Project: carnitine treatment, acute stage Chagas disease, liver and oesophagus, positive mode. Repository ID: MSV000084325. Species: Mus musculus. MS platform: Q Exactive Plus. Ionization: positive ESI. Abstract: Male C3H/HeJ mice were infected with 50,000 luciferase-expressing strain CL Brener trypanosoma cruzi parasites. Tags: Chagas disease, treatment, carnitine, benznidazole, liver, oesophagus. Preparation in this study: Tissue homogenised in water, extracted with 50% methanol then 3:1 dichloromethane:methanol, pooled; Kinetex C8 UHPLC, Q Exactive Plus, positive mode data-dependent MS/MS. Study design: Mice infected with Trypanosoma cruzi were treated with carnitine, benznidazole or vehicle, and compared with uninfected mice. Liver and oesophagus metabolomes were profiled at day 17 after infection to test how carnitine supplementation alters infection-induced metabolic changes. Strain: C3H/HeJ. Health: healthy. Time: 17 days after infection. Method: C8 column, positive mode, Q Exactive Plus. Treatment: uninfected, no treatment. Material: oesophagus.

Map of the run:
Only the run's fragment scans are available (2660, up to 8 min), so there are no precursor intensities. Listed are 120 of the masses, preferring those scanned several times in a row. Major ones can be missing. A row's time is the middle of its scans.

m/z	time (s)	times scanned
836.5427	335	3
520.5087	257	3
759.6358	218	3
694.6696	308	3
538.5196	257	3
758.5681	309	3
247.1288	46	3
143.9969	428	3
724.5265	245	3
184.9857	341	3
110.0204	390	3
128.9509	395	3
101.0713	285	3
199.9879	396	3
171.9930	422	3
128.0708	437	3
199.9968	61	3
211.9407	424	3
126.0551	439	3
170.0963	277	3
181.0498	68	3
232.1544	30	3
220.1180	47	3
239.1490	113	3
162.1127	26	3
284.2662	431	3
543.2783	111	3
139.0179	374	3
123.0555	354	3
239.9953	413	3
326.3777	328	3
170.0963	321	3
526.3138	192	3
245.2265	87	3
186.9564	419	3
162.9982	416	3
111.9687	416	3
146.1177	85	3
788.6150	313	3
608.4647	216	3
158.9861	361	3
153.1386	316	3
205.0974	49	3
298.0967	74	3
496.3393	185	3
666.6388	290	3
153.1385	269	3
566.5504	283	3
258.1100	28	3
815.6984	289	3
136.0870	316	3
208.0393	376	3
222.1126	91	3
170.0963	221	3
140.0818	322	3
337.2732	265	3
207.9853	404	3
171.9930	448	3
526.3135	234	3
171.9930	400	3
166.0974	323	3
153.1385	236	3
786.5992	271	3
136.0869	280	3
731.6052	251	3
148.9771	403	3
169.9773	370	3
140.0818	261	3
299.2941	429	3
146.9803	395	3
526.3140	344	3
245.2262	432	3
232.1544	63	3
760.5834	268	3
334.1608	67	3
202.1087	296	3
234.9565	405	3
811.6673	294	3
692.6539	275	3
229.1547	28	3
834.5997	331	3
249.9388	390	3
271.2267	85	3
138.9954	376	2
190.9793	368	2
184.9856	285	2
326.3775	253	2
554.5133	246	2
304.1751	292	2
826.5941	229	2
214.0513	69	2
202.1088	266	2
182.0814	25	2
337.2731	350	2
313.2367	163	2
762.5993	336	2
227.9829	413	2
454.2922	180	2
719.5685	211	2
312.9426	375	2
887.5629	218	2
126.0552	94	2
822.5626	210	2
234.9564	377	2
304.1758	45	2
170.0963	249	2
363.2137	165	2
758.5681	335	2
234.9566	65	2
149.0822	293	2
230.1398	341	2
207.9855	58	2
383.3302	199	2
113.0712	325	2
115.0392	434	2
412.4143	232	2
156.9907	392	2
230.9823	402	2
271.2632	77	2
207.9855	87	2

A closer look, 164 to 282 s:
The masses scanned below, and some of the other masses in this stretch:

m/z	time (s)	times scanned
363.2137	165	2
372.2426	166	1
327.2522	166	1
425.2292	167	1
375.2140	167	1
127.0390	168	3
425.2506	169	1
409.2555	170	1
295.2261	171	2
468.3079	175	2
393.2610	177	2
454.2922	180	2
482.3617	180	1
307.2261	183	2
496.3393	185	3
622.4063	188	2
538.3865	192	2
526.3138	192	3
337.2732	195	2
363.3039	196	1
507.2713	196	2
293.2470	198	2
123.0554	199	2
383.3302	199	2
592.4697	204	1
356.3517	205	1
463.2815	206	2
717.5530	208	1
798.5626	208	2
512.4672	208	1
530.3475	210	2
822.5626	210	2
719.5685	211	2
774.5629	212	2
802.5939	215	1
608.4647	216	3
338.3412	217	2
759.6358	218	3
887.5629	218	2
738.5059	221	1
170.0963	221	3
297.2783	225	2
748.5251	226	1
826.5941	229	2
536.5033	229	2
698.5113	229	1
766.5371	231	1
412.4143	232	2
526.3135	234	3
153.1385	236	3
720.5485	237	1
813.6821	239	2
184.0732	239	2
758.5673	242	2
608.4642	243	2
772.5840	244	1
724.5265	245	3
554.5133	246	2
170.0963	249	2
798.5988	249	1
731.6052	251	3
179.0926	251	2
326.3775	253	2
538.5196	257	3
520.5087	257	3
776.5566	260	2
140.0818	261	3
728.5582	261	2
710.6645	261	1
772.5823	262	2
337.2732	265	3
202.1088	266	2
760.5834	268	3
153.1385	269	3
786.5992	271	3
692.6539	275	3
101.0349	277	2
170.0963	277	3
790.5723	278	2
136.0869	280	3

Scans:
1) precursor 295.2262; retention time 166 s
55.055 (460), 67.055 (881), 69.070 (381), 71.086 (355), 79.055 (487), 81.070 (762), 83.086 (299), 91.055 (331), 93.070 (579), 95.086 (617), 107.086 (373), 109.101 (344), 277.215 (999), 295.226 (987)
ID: Composition C18H31O3+; not identified further.
Annotated peaks:
- m/z 55.055 C4H7+
- m/z 67.055 C5H7+
- m/z 69.070 C5H9+
- m/z 71.086 C5H11+
- m/z 79.055 C6H7+
- m/z 81.070 C6H9+
- m/z 83.086 C6H11+
- m/z 91.055 C7H7+
- m/z 93.070 C7H9+
- m/z 95.086 C7H11+
- m/z 107.086 C8H11+
- m/z 109.101 C8H13+
- m/z 295.226 precursor

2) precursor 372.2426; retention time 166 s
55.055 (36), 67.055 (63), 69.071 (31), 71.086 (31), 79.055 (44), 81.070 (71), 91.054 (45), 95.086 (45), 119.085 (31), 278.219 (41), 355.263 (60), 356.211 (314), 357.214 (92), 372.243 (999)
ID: Composition C25H30N3+; not identified further.

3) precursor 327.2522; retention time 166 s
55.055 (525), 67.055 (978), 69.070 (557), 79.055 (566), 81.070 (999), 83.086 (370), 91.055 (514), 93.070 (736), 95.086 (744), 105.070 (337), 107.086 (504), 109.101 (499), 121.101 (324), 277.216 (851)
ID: C19H35O4+; most likely C19H34O4 as [M+H]+. No structure assigned.
Annotated peaks:
- m/z 55.055 C4H7+
- m/z 67.055 C5H7+
- m/z 69.070 C5H9+
- m/z 79.055 C6H7+
- m/z 81.070 C6H9+
- m/z 83.086 C6H11+
- m/z 91.055 C7H7+
- m/z 93.070 C7H9+
- m/z 95.086 C7H11+
- m/z 105.070 C8H9+
- m/z 107.086 C8H11+
- m/z 109.101 C8H13+
- m/z 121.101 C9H13+
- m/z 277.216 C18H29O2+

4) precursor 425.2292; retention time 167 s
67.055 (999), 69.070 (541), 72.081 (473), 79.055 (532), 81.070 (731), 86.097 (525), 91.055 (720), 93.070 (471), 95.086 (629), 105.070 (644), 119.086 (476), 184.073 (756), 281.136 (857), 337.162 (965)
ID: By mass alone: 119.086 C9H11+, 105.070 C8H9+, 95.086 C7H11+, 93.070 C7H9+, 91.055 C7H7+, 86.097 C5H12N+, 81.070 C6H9+, 79.055 C6H7+, 72.081 C4H10N+, 69.070 C5H9+, 67.055 C5H7+. Often a marker: 91.055 (benzyl or tropylium); isomers are possible. No formula scored well. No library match.

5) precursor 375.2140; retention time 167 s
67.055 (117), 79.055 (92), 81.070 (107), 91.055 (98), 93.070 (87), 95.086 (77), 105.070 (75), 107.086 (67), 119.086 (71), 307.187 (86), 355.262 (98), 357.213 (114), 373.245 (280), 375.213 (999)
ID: Best ion formula, uncertain: C20H32NaO5+.
Candidates for C20H32O5 [M+Na]+, with the chance of each:
- Thromboxane A2, CCCCCC(O)C=CC1OC2CC(O2)C1CC=CCCCC(=O)O, p=0.06
- CC1CCC2C(C)(CO)C(O)CCC2(C)C12CCC1(COC(=O)C1)O2, p=0.04
- not listed, p=0.90
Annotated peaks:
- m/z 67.055 C5H7+
- m/z 79.055 C6H7+
- m/z 81.070 C6H9+
- m/z 91.055 C7H7+
- m/z 93.070 C7H9+
- m/z 95.086 C7H11+
- m/z 105.070 C8H9+
- m/z 107.086 C8H11+
- m/z 119.086 C9H11+
- m/z 375.213 precursor

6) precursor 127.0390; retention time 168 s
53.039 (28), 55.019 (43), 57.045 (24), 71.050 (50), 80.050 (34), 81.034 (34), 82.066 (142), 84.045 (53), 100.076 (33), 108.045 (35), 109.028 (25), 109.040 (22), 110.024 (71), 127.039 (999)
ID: Best ion formula, uncertain: C6H7O3+.

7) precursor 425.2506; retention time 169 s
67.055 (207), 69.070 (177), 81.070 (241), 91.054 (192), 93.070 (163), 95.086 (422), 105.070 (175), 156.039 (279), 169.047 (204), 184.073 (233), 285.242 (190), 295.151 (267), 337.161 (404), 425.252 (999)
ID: By mass alone: 105.070 C8H9+, 95.086 C7H11+, 93.070 C7H9+, 91.054 C7H7+, 81.070 C6H9+, 69.070 C5H9+, 67.055 C5H7+. Often a marker: 91.054 (benzyl or tropylium); isomers are possible. No formula scored well. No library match.

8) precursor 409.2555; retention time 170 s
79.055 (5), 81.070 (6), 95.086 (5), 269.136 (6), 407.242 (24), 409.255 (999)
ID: Composition C21H38NaO6+; not identified further. Another ion of the same compound would help confirm this.

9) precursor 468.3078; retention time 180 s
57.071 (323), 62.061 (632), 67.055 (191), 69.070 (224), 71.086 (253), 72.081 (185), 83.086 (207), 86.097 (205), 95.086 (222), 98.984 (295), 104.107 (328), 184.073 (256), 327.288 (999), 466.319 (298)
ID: Composition C22H47NO7P+; not identified further. Likely class: Glycerophospholipids.
Annotated peaks:
- m/z 57.071 C4H9+
- m/z 62.061 C2H8NO+
- m/z 67.055 C5H7+
- m/z 69.070 C5H9+
- m/z 71.086 C5H11+
- m/z 72.081 C4H10N+
- m/z 83.086 C6H11+
- m/z 86.097 C5H12N+
- m/z 95.086 C7H11+
- m/z 98.984 H4O4P+
- m/z 104.107 C5H14NO+
- m/z 184.073 C5H15NO4P+

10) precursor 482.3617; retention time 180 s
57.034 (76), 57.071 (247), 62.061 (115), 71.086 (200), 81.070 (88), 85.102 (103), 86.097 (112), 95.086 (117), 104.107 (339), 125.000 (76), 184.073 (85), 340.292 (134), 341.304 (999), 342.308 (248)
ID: Composition C24H53NO6P+; not identified further.

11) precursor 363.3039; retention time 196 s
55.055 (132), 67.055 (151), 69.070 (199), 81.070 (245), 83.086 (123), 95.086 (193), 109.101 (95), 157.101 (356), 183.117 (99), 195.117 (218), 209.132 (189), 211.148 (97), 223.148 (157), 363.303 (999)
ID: Formula candidates: C27H39+ 0.84. Assuming C27H39+: peaks explained: 211.148 C16H19+, 209.132 C16H17+, 195.117 C15H15+, 183.117 C14H15+, 157.101 C12H13+, 109.101 C8H13+, 95.086 C7H11+, 83.086 C6H11+, 81.070 C6H9+, 69.070 C5H9+, 67.055 C5H7+, 55.055 C4H7+. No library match.

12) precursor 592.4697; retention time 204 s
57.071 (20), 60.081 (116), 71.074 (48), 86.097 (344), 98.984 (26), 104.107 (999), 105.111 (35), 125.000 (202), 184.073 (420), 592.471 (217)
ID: [M+H]+ of LPC O-24:1, C32H66NO6P.
Annotated peaks:
- m/z 60.081 C3H10N+
- m/z 86.097 C5H12N+
- m/z 104.107 C5H14NO+
- m/z 125.000 C2H6O4P+
- m/z 184.073 C5H15NO4P+
- m/z 592.471 precursor

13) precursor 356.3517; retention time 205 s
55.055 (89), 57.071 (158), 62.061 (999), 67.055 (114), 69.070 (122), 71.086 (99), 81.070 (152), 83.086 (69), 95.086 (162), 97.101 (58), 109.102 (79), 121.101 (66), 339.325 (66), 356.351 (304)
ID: Lipid: NAE 20:0 (C22H45NO2, [M+H]+).
Annotated peaks:
- m/z 55.055 C4H7+
- m/z 57.071 C4H9+
- m/z 62.061 C2H8NO+
- m/z 67.055 C5H7+
- m/z 69.070 C5H9+
- m/z 71.086 C5H11+
- m/z 81.070 C6H9+
- m/z 83.086 C6H11+
- m/z 95.086 C7H11+
- m/z 97.101 C7H13+
- m/z 109.102 C8H13+
- m/z 121.101 C9H13+
- m/z 339.325 C22H43O2+
- m/z 356.351 precursor

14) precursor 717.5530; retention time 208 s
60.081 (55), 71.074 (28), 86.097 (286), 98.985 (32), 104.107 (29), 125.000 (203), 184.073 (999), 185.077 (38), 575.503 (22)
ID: Best ion formula, uncertain: C39H78N2O7P+.
Annotated peaks:
- m/z 60.081 C3H10N+
- m/z 86.097 C5H12N+
- m/z 125.000 C2H6O4P+
- m/z 184.073 C5H15NO4P+

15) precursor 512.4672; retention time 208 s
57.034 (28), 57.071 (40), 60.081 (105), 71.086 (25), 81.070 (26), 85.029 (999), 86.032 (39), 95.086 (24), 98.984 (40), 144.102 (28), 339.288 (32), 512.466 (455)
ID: Composition C31H62NO4+; not identified further. Likely class: Fatty Acyls.
Annotated peaks:
- m/z 60.081 C3H10N+
- m/z 85.029 C4H5O2+
- m/z 512.466 precursor

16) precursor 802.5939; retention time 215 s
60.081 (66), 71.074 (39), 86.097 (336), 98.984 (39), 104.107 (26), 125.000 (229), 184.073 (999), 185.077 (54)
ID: [M+H]+ of PC 36:2;O, C44H84NO9P.
Annotated peaks:
- m/z 60.081 C3H10N+
- m/z 86.097 C5H12N+
- m/z 125.000 C2H6O4P+
- m/z 184.073 C5H15NO4P+

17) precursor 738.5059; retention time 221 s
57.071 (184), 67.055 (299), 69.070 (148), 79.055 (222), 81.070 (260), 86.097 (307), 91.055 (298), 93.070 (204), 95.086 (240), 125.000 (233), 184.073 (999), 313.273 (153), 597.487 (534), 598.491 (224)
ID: Composition C41H73NO8P+; not identified further.
Annotated peaks:
- m/z 57.071 C4H9+
- m/z 67.055 C5H7+
- m/z 69.070 C5H9+
- m/z 79.055 C6H7+
- m/z 81.070 C6H9+
- m/z 86.097 C5H12N+
- m/z 91.055 C7H7+
- m/z 93.070 C7H9+
- m/z 95.086 C7H11+
- m/z 125.000 C2H6O4P+
- m/z 184.073 C5H15NO4P+

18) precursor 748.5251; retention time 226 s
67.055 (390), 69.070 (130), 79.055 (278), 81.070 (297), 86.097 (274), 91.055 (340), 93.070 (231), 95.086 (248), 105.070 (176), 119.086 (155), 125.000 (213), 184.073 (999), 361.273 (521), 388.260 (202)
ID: Composition C43H75NO7P+; not identified further.
Annotated peaks:
- m/z 67.055 C5H7+
- m/z 69.070 C5H9+
- m/z 79.055 C6H7+
- m/z 81.070 C6H9+
- m/z 86.097 C5H12N+
- m/z 91.055 C7H7+
- m/z 93.070 C7H9+
- m/z 95.086 C7H11+
- m/z 105.070 C8H9+
- m/z 119.086 C9H11+
- m/z 125.000 C2H6O4P+
- m/z 184.073 C5H15NO4P+
- m/z 361.273 C23H37O3+
- m/z 388.260 C24H36O4+•

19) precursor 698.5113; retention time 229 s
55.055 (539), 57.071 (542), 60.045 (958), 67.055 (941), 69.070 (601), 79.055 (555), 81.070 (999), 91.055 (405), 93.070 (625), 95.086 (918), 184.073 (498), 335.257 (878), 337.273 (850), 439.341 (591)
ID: Composition C39H73NO7P+; not identified further. Another ion of the same compound would help confirm this.
Annotated peaks:
- m/z 55.055 C4H7+
- m/z 57.071 C4H9+
- m/z 60.045 C2H6NO+
- m/z 67.055 C5H7+
- m/z 69.070 C5H9+
- m/z 79.055 C6H7+
- m/z 81.070 C6H9+
- m/z 91.055 C7H7+
- m/z 93.070 C7H9+
- m/z 95.086 C7H11+
- m/z 184.073 C5H15NO4P+
- m/z 337.273 C21H37O3+

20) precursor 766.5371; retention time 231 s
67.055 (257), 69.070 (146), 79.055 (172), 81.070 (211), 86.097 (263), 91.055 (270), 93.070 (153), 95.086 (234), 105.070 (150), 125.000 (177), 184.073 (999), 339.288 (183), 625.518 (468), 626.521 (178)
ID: Composition C41H78NNaO8P+; not identified further. Another ion of the same compound would help confirm this.
Annotated peaks:
- m/z 67.055 C5H7+
- m/z 69.070 C5H9+
- m/z 79.055 C6H7+
- m/z 81.070 C6H9+
- m/z 86.097 C5H12N+
- m/z 91.055 C7H7+
- m/z 93.070 C7H9+
- m/z 95.086 C7H11+
- m/z 105.070 C8H9+
- m/z 339.288 C19H40NaO3+
- m/z 625.518 C39H70NaO4+

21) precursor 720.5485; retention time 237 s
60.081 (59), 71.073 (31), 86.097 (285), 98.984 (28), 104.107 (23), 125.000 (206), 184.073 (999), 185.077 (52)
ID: Composition C39H79NO8P+; not identified further. Likely class: Glycerophospholipids.
Annotated peaks:
- m/z 60.081 C3H10N+
- m/z 86.097 C5H12N+
- m/z 125.000 C2H6O4P+
- m/z 184.073 C5H15NO4P+

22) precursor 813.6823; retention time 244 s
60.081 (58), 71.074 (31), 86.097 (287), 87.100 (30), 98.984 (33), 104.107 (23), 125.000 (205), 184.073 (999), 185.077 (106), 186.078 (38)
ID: Level 3: SM 42:2;O2 | C47H93N2O6P | [M+H]+.
Annotated peaks:
- m/z 60.081 C3H10N+
- m/z 86.097 C5H12N+
- m/z 125.000 C2H6O4P+
- m/z 184.073 C5H15NO4P+

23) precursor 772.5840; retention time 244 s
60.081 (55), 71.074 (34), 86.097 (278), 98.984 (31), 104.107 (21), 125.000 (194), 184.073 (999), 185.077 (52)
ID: Composition C43H83NO8P+; not identified further. Likely class: Glycerophospholipids.
Annotated peaks:
- m/z 60.081 C3H10N+
- m/z 86.097 C5H12N+
- m/z 125.000 C2H6O4P+
- m/z 184.073 C5H15NO4P+

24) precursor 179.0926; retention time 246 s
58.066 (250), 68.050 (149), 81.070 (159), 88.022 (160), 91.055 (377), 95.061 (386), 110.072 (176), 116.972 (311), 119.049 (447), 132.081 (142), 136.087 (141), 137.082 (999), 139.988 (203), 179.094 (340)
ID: Best ion formula, uncertain: C8H11N4O+.
Annotated peaks:
- m/z 58.066 C3H8N+
- m/z 68.050 C4H6N+
- m/z 81.070 C6H9+
- m/z 95.061 C5H7N2+
- m/z 110.072 C5H8N3+
- m/z 136.087 C7H10N3+
- m/z 137.082 C6H9N4+
- m/z 179.094 precursor

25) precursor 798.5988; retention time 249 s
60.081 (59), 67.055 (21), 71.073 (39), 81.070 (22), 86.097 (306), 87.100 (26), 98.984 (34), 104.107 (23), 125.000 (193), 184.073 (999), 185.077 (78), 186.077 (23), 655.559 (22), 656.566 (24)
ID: Composition C45H85NO8P+; not identified further.
Annotated peaks:
- m/z 60.081 C3H10N+
- m/z 86.097 C5H12N+
- m/z 125.000 C2H6O4P+
- m/z 184.073 C5H15NO4P+

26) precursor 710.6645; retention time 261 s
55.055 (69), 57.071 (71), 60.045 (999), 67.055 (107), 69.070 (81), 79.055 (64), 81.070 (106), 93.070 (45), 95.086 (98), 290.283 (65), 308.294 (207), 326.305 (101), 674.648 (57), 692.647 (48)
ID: Composition C44H88NO5+; not identified further. Likely class: Sphingolipids.
Annotated peaks:
- m/z 55.055 C4H7+
- m/z 57.071 C4H9+
- m/z 60.045 C2H6NO+
- m/z 67.055 C5H7+
- m/z 69.070 C5H9+
- m/z 79.055 C6H7+
- m/z 81.070 C6H9+
- m/z 93.070 C7H9+
- m/z 95.086 C7H11+
- m/z 308.294 C20H38NO+
- m/z 326.305 C20H40NO2+
- m/z 674.648 C44H84NO3+

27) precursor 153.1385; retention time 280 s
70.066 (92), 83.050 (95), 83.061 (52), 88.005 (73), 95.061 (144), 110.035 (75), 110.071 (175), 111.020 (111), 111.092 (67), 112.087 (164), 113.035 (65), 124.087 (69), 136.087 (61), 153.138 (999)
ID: Composition C9H17N2+; not identified further. A better scan would help confirm this.

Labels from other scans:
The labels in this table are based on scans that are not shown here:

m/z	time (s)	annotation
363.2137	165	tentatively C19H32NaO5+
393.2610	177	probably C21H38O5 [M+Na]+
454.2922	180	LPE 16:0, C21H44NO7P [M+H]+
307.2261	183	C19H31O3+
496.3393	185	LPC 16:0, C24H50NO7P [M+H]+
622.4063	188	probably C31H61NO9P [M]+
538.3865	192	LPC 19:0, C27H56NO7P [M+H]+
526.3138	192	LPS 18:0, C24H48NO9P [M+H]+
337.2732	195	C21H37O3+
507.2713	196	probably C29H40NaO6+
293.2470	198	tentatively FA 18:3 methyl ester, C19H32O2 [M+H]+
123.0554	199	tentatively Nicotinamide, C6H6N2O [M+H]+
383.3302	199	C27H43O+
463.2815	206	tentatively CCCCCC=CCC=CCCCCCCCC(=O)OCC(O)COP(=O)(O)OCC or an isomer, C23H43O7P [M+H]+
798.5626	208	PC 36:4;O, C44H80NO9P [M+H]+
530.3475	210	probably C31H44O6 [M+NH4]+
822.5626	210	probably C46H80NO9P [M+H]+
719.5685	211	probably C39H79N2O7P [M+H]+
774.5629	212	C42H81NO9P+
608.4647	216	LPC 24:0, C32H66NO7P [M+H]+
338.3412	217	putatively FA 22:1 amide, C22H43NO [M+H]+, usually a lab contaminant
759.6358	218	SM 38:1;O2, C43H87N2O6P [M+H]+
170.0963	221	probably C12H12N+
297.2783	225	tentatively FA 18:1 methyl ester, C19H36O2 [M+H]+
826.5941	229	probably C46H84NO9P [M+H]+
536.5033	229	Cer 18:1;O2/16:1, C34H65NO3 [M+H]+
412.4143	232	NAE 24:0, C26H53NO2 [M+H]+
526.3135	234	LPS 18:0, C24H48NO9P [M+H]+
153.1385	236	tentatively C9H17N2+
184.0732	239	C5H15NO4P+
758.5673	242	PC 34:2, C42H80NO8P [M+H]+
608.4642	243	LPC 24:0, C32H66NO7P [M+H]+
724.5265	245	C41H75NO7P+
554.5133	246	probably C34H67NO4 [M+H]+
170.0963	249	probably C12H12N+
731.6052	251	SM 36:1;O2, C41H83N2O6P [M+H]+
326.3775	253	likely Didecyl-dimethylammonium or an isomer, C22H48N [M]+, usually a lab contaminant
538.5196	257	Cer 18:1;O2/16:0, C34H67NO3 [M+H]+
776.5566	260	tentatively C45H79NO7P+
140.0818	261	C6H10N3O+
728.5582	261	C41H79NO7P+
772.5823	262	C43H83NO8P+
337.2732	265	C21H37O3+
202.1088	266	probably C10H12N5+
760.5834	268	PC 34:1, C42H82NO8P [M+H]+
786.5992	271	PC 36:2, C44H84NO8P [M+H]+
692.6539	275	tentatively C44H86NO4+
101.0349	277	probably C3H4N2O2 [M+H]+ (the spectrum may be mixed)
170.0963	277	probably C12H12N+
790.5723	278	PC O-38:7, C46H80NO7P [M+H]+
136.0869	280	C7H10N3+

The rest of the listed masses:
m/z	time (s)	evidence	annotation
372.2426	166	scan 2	probably C25H30N3+
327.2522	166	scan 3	probably C19H34O4 [M+H]+
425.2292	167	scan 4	not assigned
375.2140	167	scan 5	tentatively C20H32NaO5+
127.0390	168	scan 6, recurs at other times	tentatively C6H7O3+ (perhaps background, or a peak's tail)
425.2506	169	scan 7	not assigned
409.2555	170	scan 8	probably C21H38NaO6+
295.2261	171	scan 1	C18H31O3+
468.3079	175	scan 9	C22H47NO7P+
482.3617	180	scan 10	probably C24H53NO6P+
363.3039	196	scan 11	not assigned
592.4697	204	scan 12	LPC O-24:1, C32H66NO6P [M+H]+
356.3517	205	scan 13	NAE 20:0, C22H45NO2 [M+H]+
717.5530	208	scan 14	tentatively C39H78N2O7P+
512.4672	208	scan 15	C31H62NO4+
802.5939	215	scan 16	PC 36:2;O, C44H84NO9P [M+H]+
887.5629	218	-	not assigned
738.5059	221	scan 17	C41H73NO8P+
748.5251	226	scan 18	C43H75NO7P+
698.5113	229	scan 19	probably C39H73NO7P+
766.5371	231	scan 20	probably C41H78NNaO8P+
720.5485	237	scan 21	C39H79NO8P+
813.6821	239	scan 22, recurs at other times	SM 42:2;O2, C47H93N2O6P [M+H]+ (perhaps background, or a peak's tail)
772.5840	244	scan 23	C43H83NO8P+
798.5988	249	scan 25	C45H85NO8P+
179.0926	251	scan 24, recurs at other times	tentatively C8H11N4O+ (perhaps background, or a peak's tail)
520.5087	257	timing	probably [M+H-H2O]+ of the molecule that gives 538.5196 (Cer 18:1;O2/16:0)
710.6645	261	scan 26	C44H88NO5+
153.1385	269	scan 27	probably C9H17N2+

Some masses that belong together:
- At 257 s, 2 masses probably come from one molecule, Cer 18:1;O2/16:0 (C34H67NO3): 538.5196 [M+H]+ and 520.5087 [M+H-H2O]+.